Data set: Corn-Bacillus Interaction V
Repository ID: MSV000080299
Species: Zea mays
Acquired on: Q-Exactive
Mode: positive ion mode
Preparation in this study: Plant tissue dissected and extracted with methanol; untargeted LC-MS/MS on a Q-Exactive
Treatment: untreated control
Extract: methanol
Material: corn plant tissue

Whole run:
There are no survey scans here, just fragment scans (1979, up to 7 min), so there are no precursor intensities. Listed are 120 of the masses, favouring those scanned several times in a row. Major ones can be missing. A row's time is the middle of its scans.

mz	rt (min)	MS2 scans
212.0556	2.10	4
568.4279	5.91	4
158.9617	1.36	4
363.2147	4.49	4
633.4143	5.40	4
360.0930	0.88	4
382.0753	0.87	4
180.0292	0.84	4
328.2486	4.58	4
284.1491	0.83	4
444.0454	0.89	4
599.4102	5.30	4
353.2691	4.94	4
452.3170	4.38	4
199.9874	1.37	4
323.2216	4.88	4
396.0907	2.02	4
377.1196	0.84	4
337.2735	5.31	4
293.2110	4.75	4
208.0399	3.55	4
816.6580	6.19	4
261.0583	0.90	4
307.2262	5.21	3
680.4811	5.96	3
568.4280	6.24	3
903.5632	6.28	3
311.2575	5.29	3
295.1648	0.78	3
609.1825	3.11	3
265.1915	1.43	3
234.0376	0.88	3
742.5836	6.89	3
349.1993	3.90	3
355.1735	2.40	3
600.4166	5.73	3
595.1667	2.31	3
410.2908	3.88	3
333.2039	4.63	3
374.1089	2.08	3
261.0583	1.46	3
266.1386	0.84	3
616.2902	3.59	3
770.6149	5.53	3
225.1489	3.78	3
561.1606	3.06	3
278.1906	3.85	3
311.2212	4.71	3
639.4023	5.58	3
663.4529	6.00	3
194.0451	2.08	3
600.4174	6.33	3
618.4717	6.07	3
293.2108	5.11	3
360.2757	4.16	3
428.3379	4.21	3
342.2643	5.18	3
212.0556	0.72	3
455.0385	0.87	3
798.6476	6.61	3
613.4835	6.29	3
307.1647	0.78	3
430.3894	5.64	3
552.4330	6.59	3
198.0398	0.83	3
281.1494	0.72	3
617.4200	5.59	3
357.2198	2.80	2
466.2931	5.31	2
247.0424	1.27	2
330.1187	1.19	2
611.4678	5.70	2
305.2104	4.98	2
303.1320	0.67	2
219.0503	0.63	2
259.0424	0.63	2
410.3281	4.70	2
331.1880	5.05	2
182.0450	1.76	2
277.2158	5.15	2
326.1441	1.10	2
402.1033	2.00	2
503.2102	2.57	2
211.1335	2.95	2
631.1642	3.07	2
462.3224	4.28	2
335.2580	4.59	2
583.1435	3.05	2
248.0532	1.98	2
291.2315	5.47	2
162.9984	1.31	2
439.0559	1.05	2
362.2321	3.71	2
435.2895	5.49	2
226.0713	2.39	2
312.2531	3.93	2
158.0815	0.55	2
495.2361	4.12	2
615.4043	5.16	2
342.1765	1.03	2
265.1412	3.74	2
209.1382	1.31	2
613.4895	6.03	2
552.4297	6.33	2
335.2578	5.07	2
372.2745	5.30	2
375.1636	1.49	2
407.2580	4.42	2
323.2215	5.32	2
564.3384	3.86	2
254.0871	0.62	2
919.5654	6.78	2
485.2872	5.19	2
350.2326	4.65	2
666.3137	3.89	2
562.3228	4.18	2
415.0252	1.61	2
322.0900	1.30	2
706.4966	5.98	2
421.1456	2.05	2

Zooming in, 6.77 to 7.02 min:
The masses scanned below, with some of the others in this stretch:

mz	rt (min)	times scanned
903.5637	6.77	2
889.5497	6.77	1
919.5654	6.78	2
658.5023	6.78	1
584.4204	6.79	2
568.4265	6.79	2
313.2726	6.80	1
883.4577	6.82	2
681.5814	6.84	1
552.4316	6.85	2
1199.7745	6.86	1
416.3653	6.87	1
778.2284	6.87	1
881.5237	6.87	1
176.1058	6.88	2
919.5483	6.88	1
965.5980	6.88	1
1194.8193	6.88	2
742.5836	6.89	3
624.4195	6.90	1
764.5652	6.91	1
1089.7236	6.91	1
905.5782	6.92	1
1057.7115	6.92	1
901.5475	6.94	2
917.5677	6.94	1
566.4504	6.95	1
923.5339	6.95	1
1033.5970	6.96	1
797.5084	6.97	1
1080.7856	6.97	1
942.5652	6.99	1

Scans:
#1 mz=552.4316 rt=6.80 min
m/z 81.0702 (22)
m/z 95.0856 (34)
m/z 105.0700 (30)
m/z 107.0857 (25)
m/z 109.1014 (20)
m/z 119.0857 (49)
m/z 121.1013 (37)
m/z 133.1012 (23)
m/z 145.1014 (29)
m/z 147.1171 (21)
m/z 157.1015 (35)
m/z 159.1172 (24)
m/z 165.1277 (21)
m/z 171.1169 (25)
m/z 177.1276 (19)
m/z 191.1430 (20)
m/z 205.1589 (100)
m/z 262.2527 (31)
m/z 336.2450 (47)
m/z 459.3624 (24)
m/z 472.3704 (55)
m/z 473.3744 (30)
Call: By mass alone: 171.1169 C13H15+, 159.1172 C12H15+, 157.1015 C12H13+, 147.1171 C11H15+, 145.1014 C11H13+, 133.1012 C10H13+, 119.0857 C9H11+, 109.1014 C8H13+, 107.0857 C8H11+, 105.0700 C8H9+, 95.0856 C7H11+, 81.0702 C6H9+.

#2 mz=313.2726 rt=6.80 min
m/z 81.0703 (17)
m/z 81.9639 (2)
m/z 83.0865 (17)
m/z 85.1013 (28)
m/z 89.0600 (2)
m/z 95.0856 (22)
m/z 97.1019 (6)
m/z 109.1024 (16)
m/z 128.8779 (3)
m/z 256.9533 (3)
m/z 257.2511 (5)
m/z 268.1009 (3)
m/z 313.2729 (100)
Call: A weak lead: MG 16:0, C19H38O4, [M+H-H2O]+. Confidence 0.52.
Assigned peaks: 313.2729 C19H37O3+ (precursor) | 97.1019 C7H13+ | 95.0856 C7H11+ | 85.1013 C6H13+ | 83.0865 C6H11+ | 81.0703 C6H9+

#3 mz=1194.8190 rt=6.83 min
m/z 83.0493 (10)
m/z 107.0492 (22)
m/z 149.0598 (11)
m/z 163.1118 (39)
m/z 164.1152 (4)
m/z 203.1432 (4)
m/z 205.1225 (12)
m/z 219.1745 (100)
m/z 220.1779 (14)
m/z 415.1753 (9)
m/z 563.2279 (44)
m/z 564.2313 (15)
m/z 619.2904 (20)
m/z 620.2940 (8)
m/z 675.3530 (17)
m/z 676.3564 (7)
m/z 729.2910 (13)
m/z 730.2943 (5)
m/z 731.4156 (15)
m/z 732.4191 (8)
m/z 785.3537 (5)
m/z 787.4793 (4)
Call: [M+NH4]+ of C73H108O12, probably Antioxidant 1010, CC(C)(C)c1cc(CCC(=O)OCC(COC(=O)CCc2cc(C(C)(C)C)c(O)c(C(C)(C)C)c2)(COC(=O)CCc2cc(C(C)(C)C)c(O)c(C(C)(C)C)c2)COC(=O)CCc2cc(C(C)(C)C)c(O)c(C(C)(C)C)c2)cc(C(C)(C)C)c1O. Confidence 0.84.
Assigned peaks: 785.3537 C45H53O12+ | 731.4156 C44H59O9+ | 729.2910 C41H45O12+ | 675.3530 C40H51O9+ | 415.1753 C23H27O7+ | 219.1745 C15H23O+ (piece *Cc1cc(C(C)(C)C)c(O)c(C(C)(C)C)c1) | 205.1225 C13H17O2+ | 203.1432 C14H19O+ | 163.1118 C11H15O+ | 149.0598 C9H9O2+ | 107.0492 C7H7O+ hydroxybenzyl | 83.0493 C5H7O+
Possible structures for C73H108O12 [M+NH4]+ (probability): Antioxidant 1010, CC(C)(C)c1cc(CCC(=O)OCC(COC(=O)CCc2cc(C(C)(C)C)c(O)c(C(C)(C)C)c2)(COC(=O)CCc2cc(C(C)(C)C)c(O)c(C(C)(C)C)c2)COC(=O)CCc2cc(C(C)(C)C)c(O)c(C(C)(C)C)c2)cc(C(C)(C)C)c1O: 0.84 | not listed: 0.16

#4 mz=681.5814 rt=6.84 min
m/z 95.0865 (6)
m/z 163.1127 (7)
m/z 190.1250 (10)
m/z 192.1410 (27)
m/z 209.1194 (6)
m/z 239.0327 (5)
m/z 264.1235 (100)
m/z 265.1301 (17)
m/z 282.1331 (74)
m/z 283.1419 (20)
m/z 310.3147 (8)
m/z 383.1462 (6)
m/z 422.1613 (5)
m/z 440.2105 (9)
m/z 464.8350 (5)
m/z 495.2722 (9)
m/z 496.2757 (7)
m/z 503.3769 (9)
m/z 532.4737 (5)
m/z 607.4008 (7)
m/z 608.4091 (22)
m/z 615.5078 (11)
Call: By mass alone: 163.1127 C11H15O+, 95.0865 C7H11+.

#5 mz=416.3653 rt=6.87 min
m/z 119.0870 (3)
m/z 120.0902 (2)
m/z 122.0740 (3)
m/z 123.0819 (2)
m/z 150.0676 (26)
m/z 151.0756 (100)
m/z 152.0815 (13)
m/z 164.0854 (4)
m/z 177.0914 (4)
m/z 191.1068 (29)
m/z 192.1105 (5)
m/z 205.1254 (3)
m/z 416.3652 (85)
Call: Formula candidates: C24H51NO2P+ 0.10.

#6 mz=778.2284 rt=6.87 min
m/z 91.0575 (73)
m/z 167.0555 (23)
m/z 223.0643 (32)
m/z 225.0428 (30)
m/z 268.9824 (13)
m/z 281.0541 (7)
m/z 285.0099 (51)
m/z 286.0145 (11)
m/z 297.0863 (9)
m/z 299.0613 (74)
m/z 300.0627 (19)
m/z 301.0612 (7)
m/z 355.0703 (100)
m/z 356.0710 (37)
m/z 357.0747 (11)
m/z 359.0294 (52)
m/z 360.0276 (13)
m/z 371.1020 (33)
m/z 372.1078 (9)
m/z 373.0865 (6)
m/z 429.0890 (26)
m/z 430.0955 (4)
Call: Likely siloxane background ion. Confidence 0.95.

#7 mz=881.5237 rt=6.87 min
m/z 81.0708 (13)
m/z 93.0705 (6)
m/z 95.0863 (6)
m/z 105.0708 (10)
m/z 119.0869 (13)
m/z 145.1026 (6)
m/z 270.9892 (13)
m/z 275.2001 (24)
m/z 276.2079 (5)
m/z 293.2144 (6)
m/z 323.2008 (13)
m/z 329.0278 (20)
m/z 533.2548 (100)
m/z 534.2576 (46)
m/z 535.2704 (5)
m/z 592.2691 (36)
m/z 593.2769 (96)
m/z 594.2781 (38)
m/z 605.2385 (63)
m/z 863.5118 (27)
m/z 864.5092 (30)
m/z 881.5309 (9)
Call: Precursor loses H2O to 863.5118. By mass alone: 105.0708 C8H9+, 95.0863 C7H11+, 93.0705 C7H9+, 81.0708 C6H9+.

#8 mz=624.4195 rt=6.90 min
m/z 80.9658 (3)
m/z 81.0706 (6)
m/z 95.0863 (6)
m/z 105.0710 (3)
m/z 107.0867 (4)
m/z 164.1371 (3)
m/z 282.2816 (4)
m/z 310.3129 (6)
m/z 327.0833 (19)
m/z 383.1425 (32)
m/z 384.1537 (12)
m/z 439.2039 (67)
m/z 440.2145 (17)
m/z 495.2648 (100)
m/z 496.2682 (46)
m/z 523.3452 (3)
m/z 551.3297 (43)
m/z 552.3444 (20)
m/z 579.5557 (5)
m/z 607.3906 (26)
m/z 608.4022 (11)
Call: Tentative composition C38H59NO4P+. Confidence 0.64.
Assigned peaks: 608.4022 C38H57O4P+• | 607.3906 C38H56O4P+ (loss of NH3) | 551.3297 C34H48O4P+ (loss of C4H11N) | 495.2648 C30H40O4P+ | 439.2039 C26H32O4P+ | 383.1425 C22H24O4P+ | 95.0863 C7H11+ | 81.0706 C6H9+
Possible structures for C38H55O4P [M+NH4]+ (probability): CC(C)(C)c1ccc(OP(=O)(Oc2ccc(C(C)(C)C)cc2C(C)(C)C)Oc2ccc(C(C)(C)C)cc2C(C)(C)C)cc1 (in silico): 0.17 | not listed: 0.83

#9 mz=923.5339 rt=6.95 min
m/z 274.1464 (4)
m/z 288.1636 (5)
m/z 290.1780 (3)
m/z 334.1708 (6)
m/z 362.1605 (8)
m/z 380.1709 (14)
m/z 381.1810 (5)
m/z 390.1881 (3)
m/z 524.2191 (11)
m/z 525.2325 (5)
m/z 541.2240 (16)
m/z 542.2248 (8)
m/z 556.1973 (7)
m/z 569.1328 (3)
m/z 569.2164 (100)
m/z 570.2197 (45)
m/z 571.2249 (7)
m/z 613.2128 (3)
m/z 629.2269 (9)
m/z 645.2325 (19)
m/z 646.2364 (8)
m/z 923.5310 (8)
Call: Tentative composition C55H72N4NaO7+. This ion alone may not settle the call. Confidence 0.70.
Assigned peaks: 923.5310 C55H72N4NaO7+ (precursor) | 542.2248 C29H33N3NaO6+ | 380.1709 C19H26NO7+ | 362.1605 C19H24NO6+

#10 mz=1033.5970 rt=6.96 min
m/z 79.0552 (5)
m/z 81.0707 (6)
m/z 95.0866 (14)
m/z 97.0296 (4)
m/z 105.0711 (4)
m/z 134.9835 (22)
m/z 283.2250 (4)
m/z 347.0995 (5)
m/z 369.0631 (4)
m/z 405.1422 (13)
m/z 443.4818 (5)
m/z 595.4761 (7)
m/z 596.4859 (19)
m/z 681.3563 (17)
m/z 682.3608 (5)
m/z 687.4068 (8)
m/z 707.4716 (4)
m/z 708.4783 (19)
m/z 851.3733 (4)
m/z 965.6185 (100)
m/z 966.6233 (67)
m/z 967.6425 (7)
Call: By mass alone: 95.0866 C7H11+, 81.0707 C6H9+.

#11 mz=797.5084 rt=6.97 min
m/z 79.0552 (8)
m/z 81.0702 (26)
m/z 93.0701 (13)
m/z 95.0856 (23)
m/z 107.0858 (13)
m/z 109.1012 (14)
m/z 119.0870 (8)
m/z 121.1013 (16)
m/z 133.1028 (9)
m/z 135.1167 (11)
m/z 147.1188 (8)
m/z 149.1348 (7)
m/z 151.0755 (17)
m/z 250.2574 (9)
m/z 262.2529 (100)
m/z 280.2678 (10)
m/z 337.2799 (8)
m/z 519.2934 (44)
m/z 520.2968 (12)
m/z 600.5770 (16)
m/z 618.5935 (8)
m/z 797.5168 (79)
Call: By mass alone: 135.1167 C10H15+, 109.1012 C8H13+, 107.0858 C8H11+, 95.0856 C7H11+, 93.0701 C7H9+, 81.0702 C6H9+, 79.0552 C6H7+.

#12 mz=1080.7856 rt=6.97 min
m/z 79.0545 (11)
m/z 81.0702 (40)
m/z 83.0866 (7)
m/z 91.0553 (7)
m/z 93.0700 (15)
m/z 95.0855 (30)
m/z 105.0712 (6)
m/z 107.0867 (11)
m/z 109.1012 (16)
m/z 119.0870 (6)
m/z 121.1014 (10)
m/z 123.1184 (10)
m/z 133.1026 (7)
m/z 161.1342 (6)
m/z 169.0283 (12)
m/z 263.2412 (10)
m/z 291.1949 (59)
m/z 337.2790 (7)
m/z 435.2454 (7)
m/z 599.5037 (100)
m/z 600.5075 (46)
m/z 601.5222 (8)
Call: By mass alone: 109.1012 C8H13+, 95.0855 C7H11+, 93.0700 C7H9+, 91.0553 C7H7+, 83.0866 C6H11+, 81.0702 C6H9+, 79.0545 C6H7+.

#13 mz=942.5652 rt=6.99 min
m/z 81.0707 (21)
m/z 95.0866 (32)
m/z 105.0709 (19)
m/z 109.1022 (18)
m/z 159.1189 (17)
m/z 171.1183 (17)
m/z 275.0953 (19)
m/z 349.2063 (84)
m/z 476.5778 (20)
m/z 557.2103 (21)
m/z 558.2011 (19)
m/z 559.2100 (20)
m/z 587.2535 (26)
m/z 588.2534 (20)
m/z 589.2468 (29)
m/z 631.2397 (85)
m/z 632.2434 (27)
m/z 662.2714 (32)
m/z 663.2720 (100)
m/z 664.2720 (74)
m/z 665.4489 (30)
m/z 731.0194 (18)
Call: By mass alone: 109.1022 C8H13+, 105.0709 C8H9+, 95.0866 C7H11+, 81.0707 C6H9+.

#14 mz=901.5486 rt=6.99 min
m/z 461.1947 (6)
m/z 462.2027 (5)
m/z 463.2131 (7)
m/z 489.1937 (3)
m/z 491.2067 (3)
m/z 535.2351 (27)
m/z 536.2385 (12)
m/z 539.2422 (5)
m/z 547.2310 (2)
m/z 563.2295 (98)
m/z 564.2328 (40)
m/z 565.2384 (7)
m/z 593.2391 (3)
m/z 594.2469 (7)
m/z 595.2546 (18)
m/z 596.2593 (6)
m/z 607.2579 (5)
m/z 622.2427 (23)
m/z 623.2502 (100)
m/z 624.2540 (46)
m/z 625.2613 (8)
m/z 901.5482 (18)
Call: Tentative composition C55H73N4O7+. Confidence 0.51.
Assigned peaks: 901.5482 C55H73N4O7+ (precursor) | 623.2502 C35H35N4O7+ | 622.2427 C35H34N4O7+• | 607.2579 C35H35N4O6+ | 595.2546 C34H35N4O6+ | 594.2469 C36H36NO7+ | 563.2295 C33H31N4O5+ | 535.2351 C32H31N4O4+ | 462.2027 C26H28N3O5+ | 461.1947 C28H29O6+
Possible structures for C55H72N4O7 [M+H]+ (probability): C=CC1=C(C)C2=NC1=CC1=NC(=C(CC)C1=CO)C=c1[nH]c3c(c1C)C(=O)C(O)(C(=O)OC)C=3C1=NC(=C2)C(C)C1CCC(=O)OCC=C(C)CCCC(C)CCCC(C)CCCC(C)C: 0.27 | not listed: 0.73

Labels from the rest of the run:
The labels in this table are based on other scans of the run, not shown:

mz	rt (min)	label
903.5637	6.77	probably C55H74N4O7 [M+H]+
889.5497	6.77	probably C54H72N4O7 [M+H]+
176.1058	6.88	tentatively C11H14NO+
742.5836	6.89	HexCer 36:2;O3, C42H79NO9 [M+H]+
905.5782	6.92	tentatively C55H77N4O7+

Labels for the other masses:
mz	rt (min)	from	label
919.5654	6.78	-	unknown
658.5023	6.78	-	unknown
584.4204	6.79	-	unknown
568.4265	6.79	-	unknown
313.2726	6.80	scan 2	tentatively MG 16:0, C19H38O4 [M+H-H2O]+
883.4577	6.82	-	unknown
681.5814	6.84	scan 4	unknown
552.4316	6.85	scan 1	unknown
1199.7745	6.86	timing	probably [M+Na]+ of the molecule that gives 1194.8193 (likely Antioxidant 1010), usually a lab contaminant
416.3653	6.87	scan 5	unknown
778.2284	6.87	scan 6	probably a siloxane background ion
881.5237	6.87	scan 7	unknown
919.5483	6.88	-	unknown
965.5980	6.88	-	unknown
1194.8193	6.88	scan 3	likely Antioxidant 1010, C73H108O12 [M+NH4]+, usually a lab contaminant
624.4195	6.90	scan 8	tentatively C38H59NO4P+
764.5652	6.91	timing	probably [M+Na]+ of the molecule that gives 742.5836 (HexCer 36:2;O3)
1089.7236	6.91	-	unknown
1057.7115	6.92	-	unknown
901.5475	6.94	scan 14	tentatively C55H73N4O7+
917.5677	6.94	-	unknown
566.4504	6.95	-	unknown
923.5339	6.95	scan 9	tentatively C55H72N4NaO7+
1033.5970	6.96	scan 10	unknown
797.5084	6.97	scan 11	unknown
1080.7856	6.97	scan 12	unknown
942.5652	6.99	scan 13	unknown

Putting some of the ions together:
- At 6.88 min, 2 masses probably come from one molecule, likely Antioxidant 1010 (C73H108O12), usually a lab contaminant: 1194.8193 [M+NH4]+ and 1199.7745 [M+Na]+.
- At 6.89 min, 2 masses probably come from one molecule, HexCer 36:2;O3 (C42H79NO9): 742.5836 [M+H]+ and 764.5652 [M+Na]+.